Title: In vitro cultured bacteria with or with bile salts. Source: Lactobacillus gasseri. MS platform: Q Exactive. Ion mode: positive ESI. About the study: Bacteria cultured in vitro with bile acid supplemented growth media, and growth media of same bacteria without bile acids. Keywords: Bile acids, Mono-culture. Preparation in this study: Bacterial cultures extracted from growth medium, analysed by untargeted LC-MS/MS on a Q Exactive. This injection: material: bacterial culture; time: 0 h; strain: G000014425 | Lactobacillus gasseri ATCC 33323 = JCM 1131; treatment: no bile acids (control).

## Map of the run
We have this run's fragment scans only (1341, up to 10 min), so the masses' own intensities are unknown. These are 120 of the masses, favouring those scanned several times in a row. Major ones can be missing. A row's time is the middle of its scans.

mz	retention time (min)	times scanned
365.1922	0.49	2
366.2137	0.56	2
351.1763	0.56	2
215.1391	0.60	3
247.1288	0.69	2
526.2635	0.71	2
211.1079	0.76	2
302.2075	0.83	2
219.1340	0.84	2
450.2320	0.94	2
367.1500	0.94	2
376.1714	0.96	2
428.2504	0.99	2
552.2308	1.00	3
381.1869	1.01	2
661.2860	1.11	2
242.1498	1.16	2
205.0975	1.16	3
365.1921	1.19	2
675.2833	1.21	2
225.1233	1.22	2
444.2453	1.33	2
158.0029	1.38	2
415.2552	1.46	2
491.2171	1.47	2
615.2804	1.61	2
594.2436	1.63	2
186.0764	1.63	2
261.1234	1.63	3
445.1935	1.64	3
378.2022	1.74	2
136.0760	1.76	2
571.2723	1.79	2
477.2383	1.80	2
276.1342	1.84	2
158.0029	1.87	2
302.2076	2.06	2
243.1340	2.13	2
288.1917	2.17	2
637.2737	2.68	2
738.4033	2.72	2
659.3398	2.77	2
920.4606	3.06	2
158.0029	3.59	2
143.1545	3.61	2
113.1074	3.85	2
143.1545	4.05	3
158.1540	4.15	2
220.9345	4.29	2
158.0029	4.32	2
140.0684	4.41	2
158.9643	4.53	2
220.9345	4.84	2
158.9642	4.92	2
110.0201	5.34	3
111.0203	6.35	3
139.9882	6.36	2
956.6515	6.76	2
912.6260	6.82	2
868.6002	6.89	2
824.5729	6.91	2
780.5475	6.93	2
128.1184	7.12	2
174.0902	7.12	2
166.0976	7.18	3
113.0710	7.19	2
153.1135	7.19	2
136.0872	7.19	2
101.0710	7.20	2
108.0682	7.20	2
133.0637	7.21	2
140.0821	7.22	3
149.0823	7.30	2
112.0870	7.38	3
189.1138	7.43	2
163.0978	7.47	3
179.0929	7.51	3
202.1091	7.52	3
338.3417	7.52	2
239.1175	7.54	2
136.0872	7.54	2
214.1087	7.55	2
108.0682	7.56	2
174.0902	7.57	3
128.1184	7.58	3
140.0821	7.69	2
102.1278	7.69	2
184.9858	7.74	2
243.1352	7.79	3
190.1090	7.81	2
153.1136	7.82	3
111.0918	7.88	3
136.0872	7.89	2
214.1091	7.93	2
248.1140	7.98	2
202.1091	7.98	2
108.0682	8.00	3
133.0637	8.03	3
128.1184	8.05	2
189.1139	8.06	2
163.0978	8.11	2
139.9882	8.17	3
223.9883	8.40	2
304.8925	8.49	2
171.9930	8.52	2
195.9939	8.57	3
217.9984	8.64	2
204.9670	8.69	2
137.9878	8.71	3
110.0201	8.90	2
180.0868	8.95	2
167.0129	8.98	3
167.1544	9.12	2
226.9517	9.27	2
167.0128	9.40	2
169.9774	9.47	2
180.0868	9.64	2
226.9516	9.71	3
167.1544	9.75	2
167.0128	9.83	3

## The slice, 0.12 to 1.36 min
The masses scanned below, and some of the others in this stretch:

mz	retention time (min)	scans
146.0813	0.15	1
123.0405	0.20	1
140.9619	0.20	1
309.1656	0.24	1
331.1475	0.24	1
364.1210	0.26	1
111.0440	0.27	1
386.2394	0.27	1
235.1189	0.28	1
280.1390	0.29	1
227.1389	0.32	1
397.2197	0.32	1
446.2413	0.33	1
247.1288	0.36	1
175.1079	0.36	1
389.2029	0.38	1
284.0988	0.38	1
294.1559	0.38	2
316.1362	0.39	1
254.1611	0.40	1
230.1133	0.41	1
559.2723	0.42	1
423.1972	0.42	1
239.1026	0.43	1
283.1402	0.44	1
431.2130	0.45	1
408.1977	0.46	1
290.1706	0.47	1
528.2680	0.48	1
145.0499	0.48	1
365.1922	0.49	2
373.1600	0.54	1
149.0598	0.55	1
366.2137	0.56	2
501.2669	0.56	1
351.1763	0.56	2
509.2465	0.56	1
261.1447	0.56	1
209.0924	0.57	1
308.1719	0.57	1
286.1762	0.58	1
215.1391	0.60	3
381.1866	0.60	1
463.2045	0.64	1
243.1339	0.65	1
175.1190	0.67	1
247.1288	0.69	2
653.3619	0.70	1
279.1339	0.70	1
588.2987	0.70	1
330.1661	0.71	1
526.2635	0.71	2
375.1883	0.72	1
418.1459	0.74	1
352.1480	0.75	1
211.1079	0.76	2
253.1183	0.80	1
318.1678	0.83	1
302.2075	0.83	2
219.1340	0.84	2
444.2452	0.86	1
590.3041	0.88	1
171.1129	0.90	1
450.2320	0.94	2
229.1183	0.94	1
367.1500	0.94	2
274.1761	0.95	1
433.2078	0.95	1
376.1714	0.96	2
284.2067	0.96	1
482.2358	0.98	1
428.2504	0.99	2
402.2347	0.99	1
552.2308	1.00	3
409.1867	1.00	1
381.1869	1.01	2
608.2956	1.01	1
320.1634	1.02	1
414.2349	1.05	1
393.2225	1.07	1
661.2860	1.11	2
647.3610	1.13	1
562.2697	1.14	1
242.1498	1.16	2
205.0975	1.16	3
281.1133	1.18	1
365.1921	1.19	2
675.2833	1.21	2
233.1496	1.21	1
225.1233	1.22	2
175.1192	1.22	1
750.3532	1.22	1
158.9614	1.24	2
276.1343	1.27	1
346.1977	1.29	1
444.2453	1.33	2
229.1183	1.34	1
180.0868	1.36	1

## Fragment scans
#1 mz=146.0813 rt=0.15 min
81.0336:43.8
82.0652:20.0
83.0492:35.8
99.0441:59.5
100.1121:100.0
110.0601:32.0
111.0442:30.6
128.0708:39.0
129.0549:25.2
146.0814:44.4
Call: Likely formula C6H11NO3 ([M+H]+, ion C6H12NO3+). A better scan would help confirm this.
Annotated peaks:
  146.0814: C6H12NO3+ precursor
  129.0549: C6H9O3+ (loss of NH3)
  128.0708: C6H10NO2+ (loss of H2O)
  111.0442: C6H7O2+ (loss of H2O + NH3)
  110.0601: C6H8NO+ (loss of 2 H2O)
  99.0441: C5H7O2+ (loss of CH5NO)
  83.0492: C5H7O+ (loss of CH5NO2)
  82.0652: C5H8N+ (loss of CH2O2 + H2O)
  81.0336: C5H5O+

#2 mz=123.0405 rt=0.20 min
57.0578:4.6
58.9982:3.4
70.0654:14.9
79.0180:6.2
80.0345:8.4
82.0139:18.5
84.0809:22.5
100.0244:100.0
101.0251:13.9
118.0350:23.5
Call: Likely magnesium adduct ion: MgC4H7N2O+.

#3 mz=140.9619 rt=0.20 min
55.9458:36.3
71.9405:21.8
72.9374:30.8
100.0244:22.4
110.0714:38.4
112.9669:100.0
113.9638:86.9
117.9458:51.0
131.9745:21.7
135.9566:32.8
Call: Reads as inorganic or metal-containing ion.

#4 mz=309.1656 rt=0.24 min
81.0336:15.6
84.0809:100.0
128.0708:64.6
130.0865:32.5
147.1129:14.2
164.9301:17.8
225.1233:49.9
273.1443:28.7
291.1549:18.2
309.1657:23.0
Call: [M+H]+ of C12H24N2O7. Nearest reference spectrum fructosyl-lysine, NC(CCCCNCC(=O)C(O)C(O)C(O)CO)C(=O)O; the fit is partial, so an isomer is as likely. Compound class: Organic acids and derivatives / Carboxylic acids and derivatives.
Annotated peaks:
  309.1657: C12H25N2O7+ precursor
  291.1549: C12H23N2O6+ (loss of H2O)
  273.1443: C12H21N2O5+ (loss of 2 H2O)
  225.1233: C11H17N2O3+
  147.1129: C6H15N2O2+
  130.0865: C6H12NO2+
  128.0708: C6H10NO2+
  84.0809: C5H10N+
  81.0336: C5H5O+

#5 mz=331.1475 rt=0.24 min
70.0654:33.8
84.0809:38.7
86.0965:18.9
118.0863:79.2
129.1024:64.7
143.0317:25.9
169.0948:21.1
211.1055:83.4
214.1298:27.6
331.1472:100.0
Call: Appears at about the same time as scan 4, and together they fit one molecule, C12H24N2O7, as [M+H]+ there and [M+Na]+ here. So this ion is probably C12H24N2NaO7+.
Annotated peaks:
  331.1472: C12H24N2NaO7+ precursor
  211.1055: C8H16N2NaO3+
  169.0948: C6H14N2NaO2+
  143.0317: C4H8NaO4+
  129.1024: C6H13N2O+
  118.0863: C5H12NO2+
  86.0965: C5H12N+
  84.0809: C5H10N+
  70.0654: C4H8N+

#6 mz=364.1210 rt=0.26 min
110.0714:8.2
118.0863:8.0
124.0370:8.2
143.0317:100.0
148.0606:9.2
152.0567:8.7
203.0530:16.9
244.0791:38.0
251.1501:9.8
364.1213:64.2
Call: Best ion formula, uncertain: C12H23NNaO10+.
Annotated peaks:
  364.1213: C12H23NNaO10+ precursor
  251.1501: C11H23O6+
  244.0791: C8H15NNaO6+
  203.0530: C6H12NaO6+
  148.0606: C5H10NO4+
  143.0317: C4H8NaO4+
  124.0370: C4H7NNaO2+
  118.0863: C5H12NO2+

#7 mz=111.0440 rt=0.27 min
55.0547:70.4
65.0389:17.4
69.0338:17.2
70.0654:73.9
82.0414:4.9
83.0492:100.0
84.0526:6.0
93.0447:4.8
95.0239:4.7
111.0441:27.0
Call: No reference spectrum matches. No confident formula. Precursor loses CO to 83.0492, C2H2O to 69.0338, CH2O2 to 65.0389. Fragments with one fitting formula: 83.0492 C5H7O+, 69.0338 C4H5O+, 65.0389 C5H5+, 55.0547 C4H7+.

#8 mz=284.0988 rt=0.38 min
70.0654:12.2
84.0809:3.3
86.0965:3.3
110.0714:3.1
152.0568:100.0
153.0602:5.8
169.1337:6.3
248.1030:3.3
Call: [M+H]+ of C10H13N5O5; best candidate, uncertain: Guanosine, Nc1nc2c(ncn2C2OC(CO)C(O)C2O)c(=O)[nH]1. Likely class: Purine nucleosides.
Chance of each structure for C10H13N5O5 [M+H]+:
  Guanosine, Nc1nc2c(ncn2C2OC(CO)C(O)C2O)c(=O)[nH]1, p=0.65
  none of these, p=0.35
Annotated peaks:
  152.0568: C5H6N5O+
  70.0654: C4H8N+

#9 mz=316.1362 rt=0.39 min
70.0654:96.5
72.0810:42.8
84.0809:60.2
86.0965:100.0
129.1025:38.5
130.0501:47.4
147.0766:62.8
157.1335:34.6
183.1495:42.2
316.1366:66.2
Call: Tentatively CC(C)CC(NC(C=O)C(O)C(O)C(O)CO)C(=O)O or a related isomer (C12H23NO7, [M+Na]+).
Chance of each structure for C12H23NO7 [M+Na]+:
  CC(C)CC(NC(C=O)C(O)C(O)C(O)CO)C(=O)O, p=0.31
  CCC(C)C(NC(C=O)C(O)C(O)C(O)CO)C(=O)O (in silico), p=0.06
  none of these, p=0.63
Annotated peaks:
  316.1366: C12H23NNaO7+ precursor
  130.0501: C5H8NO3+
  86.0965: C5H12N+
  84.0809: C5H10N+
  72.0810: C4H10N+
  70.0654: C4H8N+

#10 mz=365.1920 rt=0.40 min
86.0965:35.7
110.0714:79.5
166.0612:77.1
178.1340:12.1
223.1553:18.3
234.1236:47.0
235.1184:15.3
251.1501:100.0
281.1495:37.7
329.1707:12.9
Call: Best ion formula, uncertain: C15H29N2O8+. The call may need more than this one scan.

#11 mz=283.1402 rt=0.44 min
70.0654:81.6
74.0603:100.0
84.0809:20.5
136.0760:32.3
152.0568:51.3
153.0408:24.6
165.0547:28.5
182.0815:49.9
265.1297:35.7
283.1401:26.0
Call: Likely formula C12H18N4O4 ([M+H]+, ion C12H19N4O4+). Likely class: Carboxylic acids and derivatives. A better scan would help confirm this.
Chance of each structure for C12H18N4O4 [M+H]+:
  N=C(N)NCCCC(C(=O)O)n1c(C=O)ccc1CO (in silico), p=0.12
  NC(N)=NCCCC(N=Cc1ccc(CO)o1)C(=O)O, p=0.08
  none of these, p=0.80
Annotated peaks:
  283.1401: C12H19N4O4+ precursor
  265.1297: C12H17N4O3+ (loss of H2O)
  182.0815: C9H12NO3+
  165.0547: C9H9O3+
  153.0408: C5H5N4O2+
  136.0760: C8H10NO+
  84.0809: C5H10N+
  74.0603: C3H8NO+
  70.0654: C4H8N+

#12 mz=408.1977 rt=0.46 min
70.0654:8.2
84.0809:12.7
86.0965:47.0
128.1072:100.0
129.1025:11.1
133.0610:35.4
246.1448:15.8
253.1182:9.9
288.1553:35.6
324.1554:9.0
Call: Likely formula C16H29N3O9 ([M+H]+, ion C16H30N3O9+). Likely class: Carboxylic acids and derivatives.
Annotated peaks:
  324.1554: C15H22N3O5+
  288.1553: C12H22N3O5+
  246.1448: C10H20N3O4+
  133.0610: C4H9N2O3+
  129.1025: C6H13N2O+
  128.1072: C7H14NO+
  86.0965: C5H12N+
  84.0809: C5H10N+
  70.0654: C4H8N+

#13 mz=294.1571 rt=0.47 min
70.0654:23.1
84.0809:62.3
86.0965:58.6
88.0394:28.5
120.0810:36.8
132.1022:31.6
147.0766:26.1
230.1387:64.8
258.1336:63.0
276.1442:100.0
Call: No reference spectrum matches. No confident formula. Fragments with one fitting formula: 147.0766 C5H11N2O3+, 132.1022 C6H14NO2+, 120.0810 C8H10N+, 88.0394 C3H6NO2+, 86.0965 C5H12N+, 84.0809 C5H10N+, 70.0654 C4H8N+. Commonly read as 120.0810 (phenylalanine immonium), 86.0965 (leucine or isoleucine immonium), 84.0809 (lysine or pipecolate immonium), though other structures fit.

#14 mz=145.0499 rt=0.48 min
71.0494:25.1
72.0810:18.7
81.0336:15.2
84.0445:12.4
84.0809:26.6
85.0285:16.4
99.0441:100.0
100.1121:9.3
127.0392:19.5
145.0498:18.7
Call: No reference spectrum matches. No confident formula. Precursor loses H2O to 127.0392, CH2O2 to 99.0441, C2H4O2 to 85.0285, C2H2O3 to 71.0494. Fragments with one fitting formula: 127.0392 C6H7O3+, 99.0441 C5H7O2+, 85.0285 C4H5O2+, 84.0445 C4H6NO+, 81.0336 C5H5O+, 71.0494 C4H7O+.

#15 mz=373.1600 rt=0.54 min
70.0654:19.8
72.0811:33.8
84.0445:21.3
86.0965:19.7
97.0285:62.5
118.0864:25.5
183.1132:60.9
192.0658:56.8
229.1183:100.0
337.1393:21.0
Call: Best ion formula, uncertain: C16H25N2O8+.
Annotated peaks:
  337.1393: C16H21N2O6+ (loss of 2 H2O)
  229.1183: C10H17N2O4+
  192.0658: C10H10NO3+
  183.1132: C9H15N2O2+
  118.0864: C5H12NO2+
  97.0285: C5H5O2+
  86.0965: C5H12N+
  84.0445: C4H6NO+
  72.0811: C4H10N+
  70.0654: C4H8N+

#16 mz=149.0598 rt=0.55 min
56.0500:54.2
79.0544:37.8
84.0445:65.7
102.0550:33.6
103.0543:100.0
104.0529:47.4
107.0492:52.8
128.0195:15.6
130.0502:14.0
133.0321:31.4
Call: Likely formula C9H8O2 ([M+H]+, ion C9H9O2+). Much of the strong signal is not assigned to this ion.

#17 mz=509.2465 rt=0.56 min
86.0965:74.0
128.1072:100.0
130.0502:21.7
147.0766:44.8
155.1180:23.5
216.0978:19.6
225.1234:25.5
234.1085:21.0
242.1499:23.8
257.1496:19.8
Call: Likely formula C20H36N4O11 ([M+H]+, ion C20H37N4O11+).
Annotated peaks:
  257.1496: C12H21N2O4+
  242.1499: C11H20N3O3+
  234.1085: C8H16N3O5+
  225.1234: C11H17N2O3+
  216.0978: C8H14N3O4+
  155.1180: C8H15N2O+
  147.0766: C5H11N2O3+
  130.0502: C5H8NO3+
  128.1072: C7H14NO+
  86.0965: C5H12N+

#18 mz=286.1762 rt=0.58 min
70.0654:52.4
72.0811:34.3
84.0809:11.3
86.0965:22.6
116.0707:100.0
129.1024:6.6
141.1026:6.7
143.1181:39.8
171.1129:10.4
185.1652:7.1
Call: Tentatively Ala-Val-Pro, CC(N)C(=O)NC(C(=O)N1CCCC1C(=O)O)C(C)C or a related isomer (C13H23N3O4, [M+H]+). Likely class: Carboxylic acids and derivatives.
Chance of each structure for C13H23N3O4 [M+H]+:
  Ala-Val-Pro, CC(N)C(=O)NC(C(=O)N1CCCC1C(=O)O)C(C)C, p=0.32
  Val-Ala-Pro, CC(NC(=O)C(N)C(C)C)C(=O)N1CCCC1C(=O)O, p=0.04
  CC(C)CC(N)C(=O)NCC(=O)N1CCCC1C(=O)O, p=0.04
  none of these, p=0.60
Annotated peaks:
  185.1652: C10H21N2O+
  171.1129: C8H15N2O2+
  143.1181: C7H15N2O+
  141.1026: C7H13N2O+
  129.1024: C6H13N2O+
  116.0707: C5H10NO2+
  86.0965: C5H12N+
  84.0809: C5H10N+
  72.0811: C4H10N+
  70.0654: C4H8N+

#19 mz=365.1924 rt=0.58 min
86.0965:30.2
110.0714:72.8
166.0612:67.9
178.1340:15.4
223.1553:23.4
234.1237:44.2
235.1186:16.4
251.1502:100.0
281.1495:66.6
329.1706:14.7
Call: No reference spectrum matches. Tentative formulas, best first: C16H25N6O4+ 0.33. Precursor loses 2 H2O to 329.1706. Fragments with one fitting formula: 110.0714 C5H8N3+, 86.0965 C5H12N+. Commonly read as 110.0714 (histidine immonium), 86.0965 (leucine or isoleucine immonium), though other structures fit.

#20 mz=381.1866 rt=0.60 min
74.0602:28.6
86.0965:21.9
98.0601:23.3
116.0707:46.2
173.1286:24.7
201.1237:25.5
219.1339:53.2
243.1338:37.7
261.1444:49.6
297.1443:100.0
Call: Likely formula C15H28N2O9 ([M+H]+, ion C15H29N2O9+).
Annotated peaks:
  297.1443: C14H21N2O5+
  261.1444: C11H21N2O5+
  243.1338: C11H19N2O4+
  219.1339: C9H19N2O4+
  201.1237: C9H17N2O3+
  173.1286: C8H17N2O2+
  116.0707: C5H10NO2+
  98.0601: C5H8NO+
  86.0965: C5H12N+
  74.0602: C3H8NO+

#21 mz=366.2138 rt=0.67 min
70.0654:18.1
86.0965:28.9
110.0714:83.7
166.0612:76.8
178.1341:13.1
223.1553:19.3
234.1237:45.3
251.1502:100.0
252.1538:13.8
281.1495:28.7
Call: Tentatively CC(C)CC(N)C(=O)NC(Cc1cnc[nH]1)C(=O)N1CCCC1C(=O)O or a related isomer (C17H27N5O4, [M+H]+).
Chance of each structure for C17H27N5O4 [M+H]+:
  CC(C)CC(N)C(=O)NC(Cc1cnc[nH]1)C(=O)N1CCCC1C(=O)O, p=0.39
  CCC(C)C(N)C(=O)NC(Cc1cnc[nH]1)C(=O)N1CCCC1C(=O)O, p=0.17
  none of these, p=0.44
Annotated peaks:
  281.1495: C14H21N2O4+ (loss of C3H7N3)
  251.1502: C12H19N4O2+
  234.1237: C12H16N3O2+
  223.1553: C11H19N4O+
  178.1341: C10H16N3+
  166.0612: C7H8N3O2+
  110.0714: C5H8N3+
  86.0965: C5H12N+
  70.0654: C4H8N+

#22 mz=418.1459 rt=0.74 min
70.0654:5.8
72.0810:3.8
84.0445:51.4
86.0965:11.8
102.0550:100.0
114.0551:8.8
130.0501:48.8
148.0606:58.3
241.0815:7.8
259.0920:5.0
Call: Likely formula C16H23N3O10 ([M+H]+, ion C16H24N3O10+).
Annotated peaks:
  259.0920: C10H15N2O6+
  241.0815: C10H13N2O5+
  148.0606: C5H10NO4+
  130.0501: C5H8NO3+
  114.0551: C5H8NO2+
  102.0550: C4H8NO2+
  86.0965: C5H12N+
  84.0445: C4H6NO+
  70.0654: C4H8N+

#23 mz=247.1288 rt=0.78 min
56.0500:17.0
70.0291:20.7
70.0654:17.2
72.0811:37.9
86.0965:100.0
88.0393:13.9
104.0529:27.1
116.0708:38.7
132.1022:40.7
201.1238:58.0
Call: Likely formula C10H18N2O5 ([M+H]+, ion C10H19N2O5+). Likely class: Carboxylic acids and derivatives.
Annotated peaks:
  201.1238: C9H17N2O3+ (loss of CH2O2)
  132.1022: C6H14NO2+
  116.0708: C5H10NO2+
  88.0393: C3H6NO2+
  86.0965: C5H12N+
  72.0811: C4H10N+
  70.0654: C4H8N+
  70.0291: C3H4NO+
  56.0500: C3H6N+

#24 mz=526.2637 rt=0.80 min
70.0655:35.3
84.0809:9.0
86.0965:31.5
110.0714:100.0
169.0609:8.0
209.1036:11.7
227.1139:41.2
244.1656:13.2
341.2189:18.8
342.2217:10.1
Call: Likely formula C22H35N7O8 ([M+H]+, ion C22H36N7O8+). Likely class: Polypeptides.
Chance of each structure for C22H35N7O8 [M+H]+:
  CCC(C)C(NC(=O)CNC(=O)C(N)CCC(=O)O)C(=O)NC(Cc1cnc[nH]1)C(=O)NC(C)C(=O)O (in silico), p=0.10
  CC(C)CC(NC(=O)CNC(=O)C(N)CCC(=O)O)C(=O)NC(Cc1cnc[nH]1)C(=O)NC(C)C(=O)O, p=0.05
  none of these, p=0.85
Annotated peaks:
  341.2189: C16H29N4O4+
  244.1656: C11H22N3O3+
  227.1139: C9H15N4O3+
  209.1036: C9H13N4O2+
  169.0609: C7H9N2O3+
  110.0714: C5H8N3+
  86.0965: C5H12N+
  84.0809: C5H10N+
  70.0655: C4H8N+

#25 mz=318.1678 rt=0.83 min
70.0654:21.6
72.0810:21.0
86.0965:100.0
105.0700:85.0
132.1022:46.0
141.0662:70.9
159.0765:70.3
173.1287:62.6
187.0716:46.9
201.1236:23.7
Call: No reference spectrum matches. No confident formula. Fragments with one fitting formula: 173.1287 C8H17N2O2+, 159.0765 C6H11N2O3+, 141.0662 C6H9N2O2+, 132.1022 C6H14NO2+, 105.0700 C8H9+, 86.0965 C5H12N+, 72.0810 C4H10N+, 70.0654 C4H8N+. Commonly read as 86.0965 (leucine or isoleucine immonium), 70.0654 (proline immonium), though other structures fit.

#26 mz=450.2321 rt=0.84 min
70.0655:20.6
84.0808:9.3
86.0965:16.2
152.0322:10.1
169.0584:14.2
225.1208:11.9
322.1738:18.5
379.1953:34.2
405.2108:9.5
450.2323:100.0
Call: Best ion formula, uncertain: C19H33N5NaO6+.
Annotated peaks:
  450.2323: C19H33N5NaO6+ precursor
  405.2108: C18H30N4NaO5+ (loss of CH3NO)
  379.1953: C16H28N4NaO5+ (loss of C3H5NO)
  322.1738: C14H25N3NaO4+
  225.1208: C9H18N2NaO3+
  169.0584: C5H10N2NaO3+
  152.0322: C5H7NNaO3+
  86.0965: C5H12N+
  84.0808: C5H10N+
  70.0655: C4H8N+

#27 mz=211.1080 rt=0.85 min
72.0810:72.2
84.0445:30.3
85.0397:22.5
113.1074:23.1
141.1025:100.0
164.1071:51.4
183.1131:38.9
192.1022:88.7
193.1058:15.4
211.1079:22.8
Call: Best ion formula, uncertain: C10H15N2O3+.
Annotated peaks:
  211.1079: C10H15N2O3+ precursor
  183.1131: C9H15N2O2+ (loss of CO)
  141.1025: C7H13N2O+ (loss of C3H2O2)
  113.1074: C6H13N2+ (loss of C4H2O3)
  85.0397: C3H5N2O+
  84.0445: C4H6NO+
  72.0810: C4H10N+

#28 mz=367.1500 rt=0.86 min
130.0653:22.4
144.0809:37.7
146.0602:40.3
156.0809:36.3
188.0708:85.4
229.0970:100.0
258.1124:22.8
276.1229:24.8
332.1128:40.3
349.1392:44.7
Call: [M+H]+ of C17H22N2O7; probably 1-beta-D-Glucopyranosyl-L-tryptophan, NC(Cc1cn(C2OC(CO)C(O)C(O)C2O)c2ccccc12)C(=O)O or a near isomer.
Annotated peaks:
  349.1392: C17H21N2O6+ (loss of H2O)
  332.1128: C17H18NO6+ (loss of H2O + NH3)
  276.1229: C15H18NO4+ (loss of C2H5NO3)
  258.1124: C15H16NO3+
  229.0970: C13H13N2O2+
  188.0708: C11H10NO2+
  156.0809: C11H10N+
  146.0602: C9H8NO+
  144.0809: C10H10N+
  130.0653: C9H8N+

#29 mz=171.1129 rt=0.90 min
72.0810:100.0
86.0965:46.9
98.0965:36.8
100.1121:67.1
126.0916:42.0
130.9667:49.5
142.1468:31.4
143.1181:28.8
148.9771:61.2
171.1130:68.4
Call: Likely formula C8H14N2O2 ([M+H]+, ion C8H15N2O2+). Likely class: Carboxylic acids and derivatives.
Chance of each structure for C8H14N2O2 [M+H]+:
  2-methyl-5-propan-2-yl-2,5-dihydropyrazine-3,6-diol, CC1N=C(O)C(C(C)C)N=C1O, p=0.39
  3-methyl-6-propylpiperazine-2,5-dione, CCCC1NC(=O)C(C)NC1=O, p=0.07
  2-(2-hydroxyethyl)-4-propyl-1,4-dihydroimidazol-5-one, CCCC1N=C(CCO)NC1=O, p=0.03
  none of these, p=0.51
Annotated peaks:
  171.1130: C8H15N2O2+ precursor
  143.1181: C7H15N2O+ (loss of CO)
  126.0916: C7H12NO+ (loss of CH3NO)
  100.1121: C6H14N+ (loss of C2HNO2)
  98.0965: C6H12N+ (loss of C2H3NO2)
  86.0965: C5H12N+ (loss of C3H3NO2)
  72.0810: C4H10N+ (loss of C4H5NO2)

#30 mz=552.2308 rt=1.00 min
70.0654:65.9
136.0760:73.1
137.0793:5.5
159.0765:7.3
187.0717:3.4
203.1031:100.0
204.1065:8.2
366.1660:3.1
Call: Tentatively CC(NC(=O)C(N)CC(=O)O)C(=O)NC(Cc1ccc(O)cc1)C(=O)N1CCCC1C(=O)NC(CO)C(=O)O or a related isomer (C24H33N5O10, [M+H]+). Likely class: Polypeptides.
Chance of each structure for C24H33N5O10 [M+H]+:
  CC(NC(=O)C(N)CC(=O)O)C(=O)NC(Cc1ccc(O)cc1)C(=O)N1CCCC1C(=O)NC(CO)C(=O)O, p=0.24
  NCC(=O)NC(CCC(=O)O)C(=O)NC(Cc1ccc(O)cc1)C(=O)N1CCCC1C(=O)NC(CO)C(=O)O (in silico), p=0.03
  none of these, p=0.73
Annotated peaks:
  203.1031: C8H15N2O4+
  159.0765: C6H11N2O3+
  136.0760: C8H10NO+
  70.0654: C4H8N+

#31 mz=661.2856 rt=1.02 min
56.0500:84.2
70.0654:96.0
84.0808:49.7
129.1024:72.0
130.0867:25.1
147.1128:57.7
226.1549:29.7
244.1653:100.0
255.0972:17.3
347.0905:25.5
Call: Best ion formula, uncertain: C27H45N6O11S+.
Annotated peaks:
  347.0905: C13H19N2O7S+
  255.0972: C11H15N2O5+
  244.1653: C11H22N3O3+
  226.1549: C11H20N3O2+
  147.1128: C6H15N2O2+
  130.0867: C6H12NO2+
  129.1024: C6H13N2O+
  84.0808: C5H10N+
  70.0654: C4H8N+
  56.0500: C3H6N+

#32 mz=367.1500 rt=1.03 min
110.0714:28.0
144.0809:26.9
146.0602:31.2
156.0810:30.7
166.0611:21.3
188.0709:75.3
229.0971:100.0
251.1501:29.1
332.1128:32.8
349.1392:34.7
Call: [M+H]+ of C17H22N2O7; probably 1-beta-D-Glucopyranosyl-L-tryptophan, NC(Cc1cn(C2OC(CO)C(O)C(O)C2O)c2ccccc12)C(=O)O or a near isomer.
Annotated peaks:
  349.1392: C17H21N2O6+ (loss of H2O)
  332.1128: C17H18NO6+ (loss of H2O + NH3)
  229.0971: C13H13N2O2+
  188.0709: C11H10NO2+
  156.0810: C11H10N+
  146.0602: C9H8NO+
  144.0809: C10H10N+

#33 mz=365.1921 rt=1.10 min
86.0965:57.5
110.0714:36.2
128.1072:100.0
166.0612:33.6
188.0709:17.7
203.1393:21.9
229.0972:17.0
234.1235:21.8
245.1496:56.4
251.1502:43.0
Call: Likely formula C15H28N2O8 ([M+H]+, ion C15H29N2O8+). Likely class: Carboxylic acids and derivatives. A better scan would help confirm this.
Annotated peaks:
  245.1496: C11H21N2O4+
  203.1393: C9H19N2O3+
  188.0709: C11H10NO2+
  128.1072: C7H14NO+
  86.0965: C5H12N+

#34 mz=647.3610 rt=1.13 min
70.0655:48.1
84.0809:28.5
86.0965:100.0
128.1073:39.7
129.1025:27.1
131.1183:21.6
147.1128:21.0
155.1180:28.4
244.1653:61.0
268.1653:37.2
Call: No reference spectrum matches. Tentative formulas, best first: C28H51N6O11+ 0.34. Fragments with one fitting formula: 155.1180 C8H15N2O+, 147.1128 C6H15N2O2+, 131.1183 C6H15N2O+, 129.1025 C6H13N2O+, 128.1073 C7H14NO+, 86.0965 C5H12N+, 84.0809 C5H10N+, 70.0655 C4H8N+. Commonly read as 86.0965 (leucine or isoleucine immonium), 84.0809 (lysine or pipecolate immonium), 70.0655 (proline immonium), though other structures fit.

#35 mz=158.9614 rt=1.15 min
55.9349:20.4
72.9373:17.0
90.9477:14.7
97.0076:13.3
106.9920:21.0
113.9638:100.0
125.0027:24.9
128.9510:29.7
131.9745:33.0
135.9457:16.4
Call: Reads as salt cluster ion.

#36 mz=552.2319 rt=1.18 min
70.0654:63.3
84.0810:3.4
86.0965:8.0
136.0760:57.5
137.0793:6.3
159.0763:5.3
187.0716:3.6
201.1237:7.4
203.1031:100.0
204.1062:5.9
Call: Tentatively CC(NC(=O)C(N)CC(=O)O)C(=O)NC(Cc1ccc(O)cc1)C(=O)N1CCCC1C(=O)NC(CO)C(=O)O or a related isomer (C24H33N5O10, [M+H]+). Likely class: Polypeptides.
Chance of each structure for C24H33N5O10 [M+H]+:
  CC(NC(=O)C(N)CC(=O)O)C(=O)NC(Cc1ccc(O)cc1)C(=O)N1CCCC1C(=O)NC(CO)C(=O)O, p=0.24
  NCC(=O)NC(CCC(=O)O)C(=O)NC(Cc1ccc(O)cc1)C(=O)N1CCCC1C(=O)NC(CO)C(=O)O (in silico), p=0.03
  none of these, p=0.73
Annotated peaks:
  203.1031: C8H15N2O4+
  201.1237: C9H17N2O3+
  159.0763: C6H11N2O3+
  136.0760: C8H10NO+
  86.0965: C5H12N+
  70.0654: C4H8N+

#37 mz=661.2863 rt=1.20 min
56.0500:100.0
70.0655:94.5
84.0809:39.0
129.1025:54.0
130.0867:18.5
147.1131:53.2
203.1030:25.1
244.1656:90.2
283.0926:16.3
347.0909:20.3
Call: Likely formula C27H44N6O11S ([M+H]+, ion C27H45N6O11S+).
Annotated peaks:
  283.0926: C12H15N2O6+
  244.1656: C11H22N3O3+
  203.1030: C8H15N2O4+
  147.1131: C6H15N2O2+
  130.0867: C6H12NO2+
  129.1025: C6H13N2O+
  84.0809: C5H10N+
  70.0655: C4H8N+
  56.0500: C3H6N+

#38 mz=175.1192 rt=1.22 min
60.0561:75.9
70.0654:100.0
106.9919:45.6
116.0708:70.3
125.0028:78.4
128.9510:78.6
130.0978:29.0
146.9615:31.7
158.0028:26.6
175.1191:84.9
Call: Tentatively Arginine, NC(N)=NCCCC(N)C(=O)O or a related isomer (C6H14N4O2, [M+H]+).

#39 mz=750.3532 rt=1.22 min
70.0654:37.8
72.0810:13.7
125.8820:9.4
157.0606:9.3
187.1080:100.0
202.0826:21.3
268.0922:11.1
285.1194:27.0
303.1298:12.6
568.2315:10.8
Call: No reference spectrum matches. Tentative formulas, best first: C28H57N5O16P+ 0.08. Fragments with one fitting formula: 157.0606 C6H9N2O3+, 72.0810 C4H10N+, 70.0654 C4H8N+. Commonly read as 70.0654 (proline immonium), though other structures fit.

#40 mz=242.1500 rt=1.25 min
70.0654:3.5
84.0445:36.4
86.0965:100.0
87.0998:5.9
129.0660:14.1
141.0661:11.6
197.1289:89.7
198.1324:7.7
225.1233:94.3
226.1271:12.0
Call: Tentatively CC(C)CC1NC(=O)C(CCC(N)=O)NC1=O or a related isomer (C11H19N3O3, [M+H]+). Likely class: Carboxylic acids and derivatives.
Annotated peaks:
  225.1233: C11H17N2O3+ (loss of NH3)
  197.1289: C10H17N2O2+ (loss of CH3NO)
  141.0661: C6H9N2O2+
  129.0660: C5H9N2O2+
  86.0965: C5H12N+
  84.0445: C4H6NO+

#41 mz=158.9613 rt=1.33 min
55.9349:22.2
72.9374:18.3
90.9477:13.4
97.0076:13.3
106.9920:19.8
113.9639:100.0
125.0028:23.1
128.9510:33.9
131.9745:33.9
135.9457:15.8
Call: Reads as salt cluster ion.

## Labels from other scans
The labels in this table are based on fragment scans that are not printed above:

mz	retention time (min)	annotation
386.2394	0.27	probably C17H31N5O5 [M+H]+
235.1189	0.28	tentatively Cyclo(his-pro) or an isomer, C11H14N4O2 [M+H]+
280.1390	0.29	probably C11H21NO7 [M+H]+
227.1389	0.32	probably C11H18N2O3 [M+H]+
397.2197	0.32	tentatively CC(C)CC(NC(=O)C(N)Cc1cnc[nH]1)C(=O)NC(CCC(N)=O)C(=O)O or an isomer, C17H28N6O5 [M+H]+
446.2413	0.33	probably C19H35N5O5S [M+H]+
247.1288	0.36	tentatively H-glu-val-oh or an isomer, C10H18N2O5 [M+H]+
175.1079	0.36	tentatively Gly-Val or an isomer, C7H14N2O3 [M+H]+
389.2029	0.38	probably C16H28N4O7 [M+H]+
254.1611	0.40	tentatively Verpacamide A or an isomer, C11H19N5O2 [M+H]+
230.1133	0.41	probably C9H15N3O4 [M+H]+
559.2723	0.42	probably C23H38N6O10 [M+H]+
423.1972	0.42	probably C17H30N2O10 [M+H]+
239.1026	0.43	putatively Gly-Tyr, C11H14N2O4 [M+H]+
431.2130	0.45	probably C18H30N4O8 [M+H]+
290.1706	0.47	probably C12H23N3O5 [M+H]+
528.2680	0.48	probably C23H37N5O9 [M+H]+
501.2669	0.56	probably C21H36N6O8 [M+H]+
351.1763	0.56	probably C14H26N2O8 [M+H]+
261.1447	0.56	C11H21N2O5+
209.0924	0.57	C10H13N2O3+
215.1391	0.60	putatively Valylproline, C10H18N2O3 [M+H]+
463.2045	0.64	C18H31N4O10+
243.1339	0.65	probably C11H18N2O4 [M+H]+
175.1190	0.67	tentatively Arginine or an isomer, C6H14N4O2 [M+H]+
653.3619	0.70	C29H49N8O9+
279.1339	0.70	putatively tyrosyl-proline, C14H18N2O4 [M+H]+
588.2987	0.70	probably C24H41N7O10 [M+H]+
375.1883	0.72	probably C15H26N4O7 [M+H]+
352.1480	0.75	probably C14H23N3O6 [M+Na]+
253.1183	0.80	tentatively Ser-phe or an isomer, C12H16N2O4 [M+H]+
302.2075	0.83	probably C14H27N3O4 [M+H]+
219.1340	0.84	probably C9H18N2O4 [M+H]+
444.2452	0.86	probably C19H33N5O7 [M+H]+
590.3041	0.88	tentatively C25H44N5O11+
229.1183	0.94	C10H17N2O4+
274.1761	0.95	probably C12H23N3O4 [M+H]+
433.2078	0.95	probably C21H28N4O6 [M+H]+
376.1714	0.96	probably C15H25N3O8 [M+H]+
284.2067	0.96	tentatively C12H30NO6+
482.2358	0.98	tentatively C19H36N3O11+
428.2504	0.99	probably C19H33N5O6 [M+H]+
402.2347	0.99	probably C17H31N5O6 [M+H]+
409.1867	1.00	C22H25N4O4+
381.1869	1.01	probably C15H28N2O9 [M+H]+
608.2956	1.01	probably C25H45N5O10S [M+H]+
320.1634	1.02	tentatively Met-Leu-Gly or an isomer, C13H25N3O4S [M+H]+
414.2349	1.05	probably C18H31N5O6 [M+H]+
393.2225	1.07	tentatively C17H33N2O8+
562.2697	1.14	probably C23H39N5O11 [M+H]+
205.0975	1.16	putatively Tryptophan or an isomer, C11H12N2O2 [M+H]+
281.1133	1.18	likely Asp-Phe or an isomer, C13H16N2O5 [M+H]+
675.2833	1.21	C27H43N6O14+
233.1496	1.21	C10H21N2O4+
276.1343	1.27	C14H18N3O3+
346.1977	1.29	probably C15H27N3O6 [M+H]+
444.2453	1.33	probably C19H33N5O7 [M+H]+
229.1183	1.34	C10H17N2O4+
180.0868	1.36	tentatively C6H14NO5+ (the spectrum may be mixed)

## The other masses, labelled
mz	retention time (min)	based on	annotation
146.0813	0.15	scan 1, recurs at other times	probably C6H11NO3 [M+H]+ (perhaps background, or a peak's tail)
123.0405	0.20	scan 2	probably a magnesium adduct ion
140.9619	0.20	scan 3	probably an inorganic or metal-containing ion
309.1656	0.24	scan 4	tentatively fructosyl-lysine or an isomer, C12H24N2O7 [M+H]+
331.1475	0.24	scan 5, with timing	probably [M+Na]+ of the molecule that gives 309.1656 (tentatively fructosyl-lysine or an isomer)
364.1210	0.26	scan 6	tentatively C12H23NNaO10+
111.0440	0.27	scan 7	unknown
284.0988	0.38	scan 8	tentatively Guanosine, C10H13N5O5 [M+H]+
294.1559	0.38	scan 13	unknown
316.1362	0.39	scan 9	tentatively CC(C)CC(NC(C=O)C(O)C(O)C(O)CO)C(=O)O or an isomer, C12H23NO7 [M+Na]+
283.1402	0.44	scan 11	probably C12H18N4O4 [M+H]+
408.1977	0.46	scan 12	probably C16H29N3O9 [M+H]+
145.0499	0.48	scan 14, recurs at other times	unknown (perhaps background, or a peak's tail)
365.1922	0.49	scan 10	tentatively C15H29N2O8+
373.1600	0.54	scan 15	tentatively C16H25N2O8+
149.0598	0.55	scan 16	probably C9H8O2 [M+H]+ (the spectrum may be mixed)
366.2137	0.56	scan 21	tentatively CC(C)CC(N)C(=O)NC(Cc1cnc[nH]1)C(=O)N1CCCC1C(=O)O or an isomer, C17H27N5O4 [M+H]+
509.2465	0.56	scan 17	probably C20H36N4O11 [M+H]+
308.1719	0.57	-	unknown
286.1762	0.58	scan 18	tentatively Ala-Val-Pro or an isomer, C13H23N3O4 [M+H]+
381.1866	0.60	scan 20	probably C15H28N2O9 [M+H]+
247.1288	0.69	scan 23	probably C10H18N2O5 [M+H]+
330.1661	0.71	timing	probably [M+H]+ of the molecule that gives 352.1480 (C14H23N3O6)
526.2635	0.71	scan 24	probably C22H35N7O8 [M+H]+
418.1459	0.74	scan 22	probably C16H23N3O10 [M+H]+
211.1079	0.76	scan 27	tentatively C10H15N2O3+
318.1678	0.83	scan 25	unknown
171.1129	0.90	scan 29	probably C8H14N2O2 [M+H]+
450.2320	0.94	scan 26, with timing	probably [M+Na]+ of the molecule that gives 428.2504 (C19H33N5O6)
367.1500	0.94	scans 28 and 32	likely 1-beta-D-Glucopyranosyl-L-tryptophan or an isomer, C17H22N2O7 [M+H]+
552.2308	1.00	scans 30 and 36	tentatively CC(NC(=O)C(N)CC(=O)O)C(=O)NC(Cc1ccc(O)cc1)C(=O)N1CCCC1C(=O)NC(CO)C(=O)O or an isomer, C24H33N5O10 [M+H]+
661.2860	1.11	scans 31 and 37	probably C27H44N6O11S [M+H]+
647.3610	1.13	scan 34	unknown
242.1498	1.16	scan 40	tentatively CC(C)CC1NC(=O)C(CCC(N)=O)NC1=O or an isomer, C11H19N3O3 [M+H]+
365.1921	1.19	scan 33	probably C15H28N2O8 [M+H]+
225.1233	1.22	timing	probably [M+H-NH3]+ of the molecule that gives 242.1498 (tentatively CC(C)CC1NC(=O)C(CCC(N)=O)NC1=O or an isomer)
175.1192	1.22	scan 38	tentatively Arginine or an isomer, C6H14N4O2 [M+H]+
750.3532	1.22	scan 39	unknown
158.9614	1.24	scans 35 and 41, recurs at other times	probably a salt cluster ion (perhaps background, or a peak's tail)

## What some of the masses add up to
- At 0.24 min, 2 masses probably come from one molecule, tentatively fructosyl-lysine or an isomer (C12H24N2O7): 309.1656 [M+H]+ and 331.1475 [M+Na]+.
- At 0.75 min, 2 masses probably come from one molecule, C14H23N3O6: 352.1480 [M+Na]+ and 330.1661 [M+H]+.
- At 0.99 min, 2 masses probably come from one molecule, C19H33N5O6: 428.2504 [M+H]+ and 450.2320 [M+Na]+.
- At 1.16 min, 2 masses probably come from one molecule, tentatively CC(C)CC1NC(=O)C(CCC(N)=O)NC1=O or an isomer (C11H19N3O3): 242.1498 [M+H]+ and 225.1233 [M+H-NH3]+.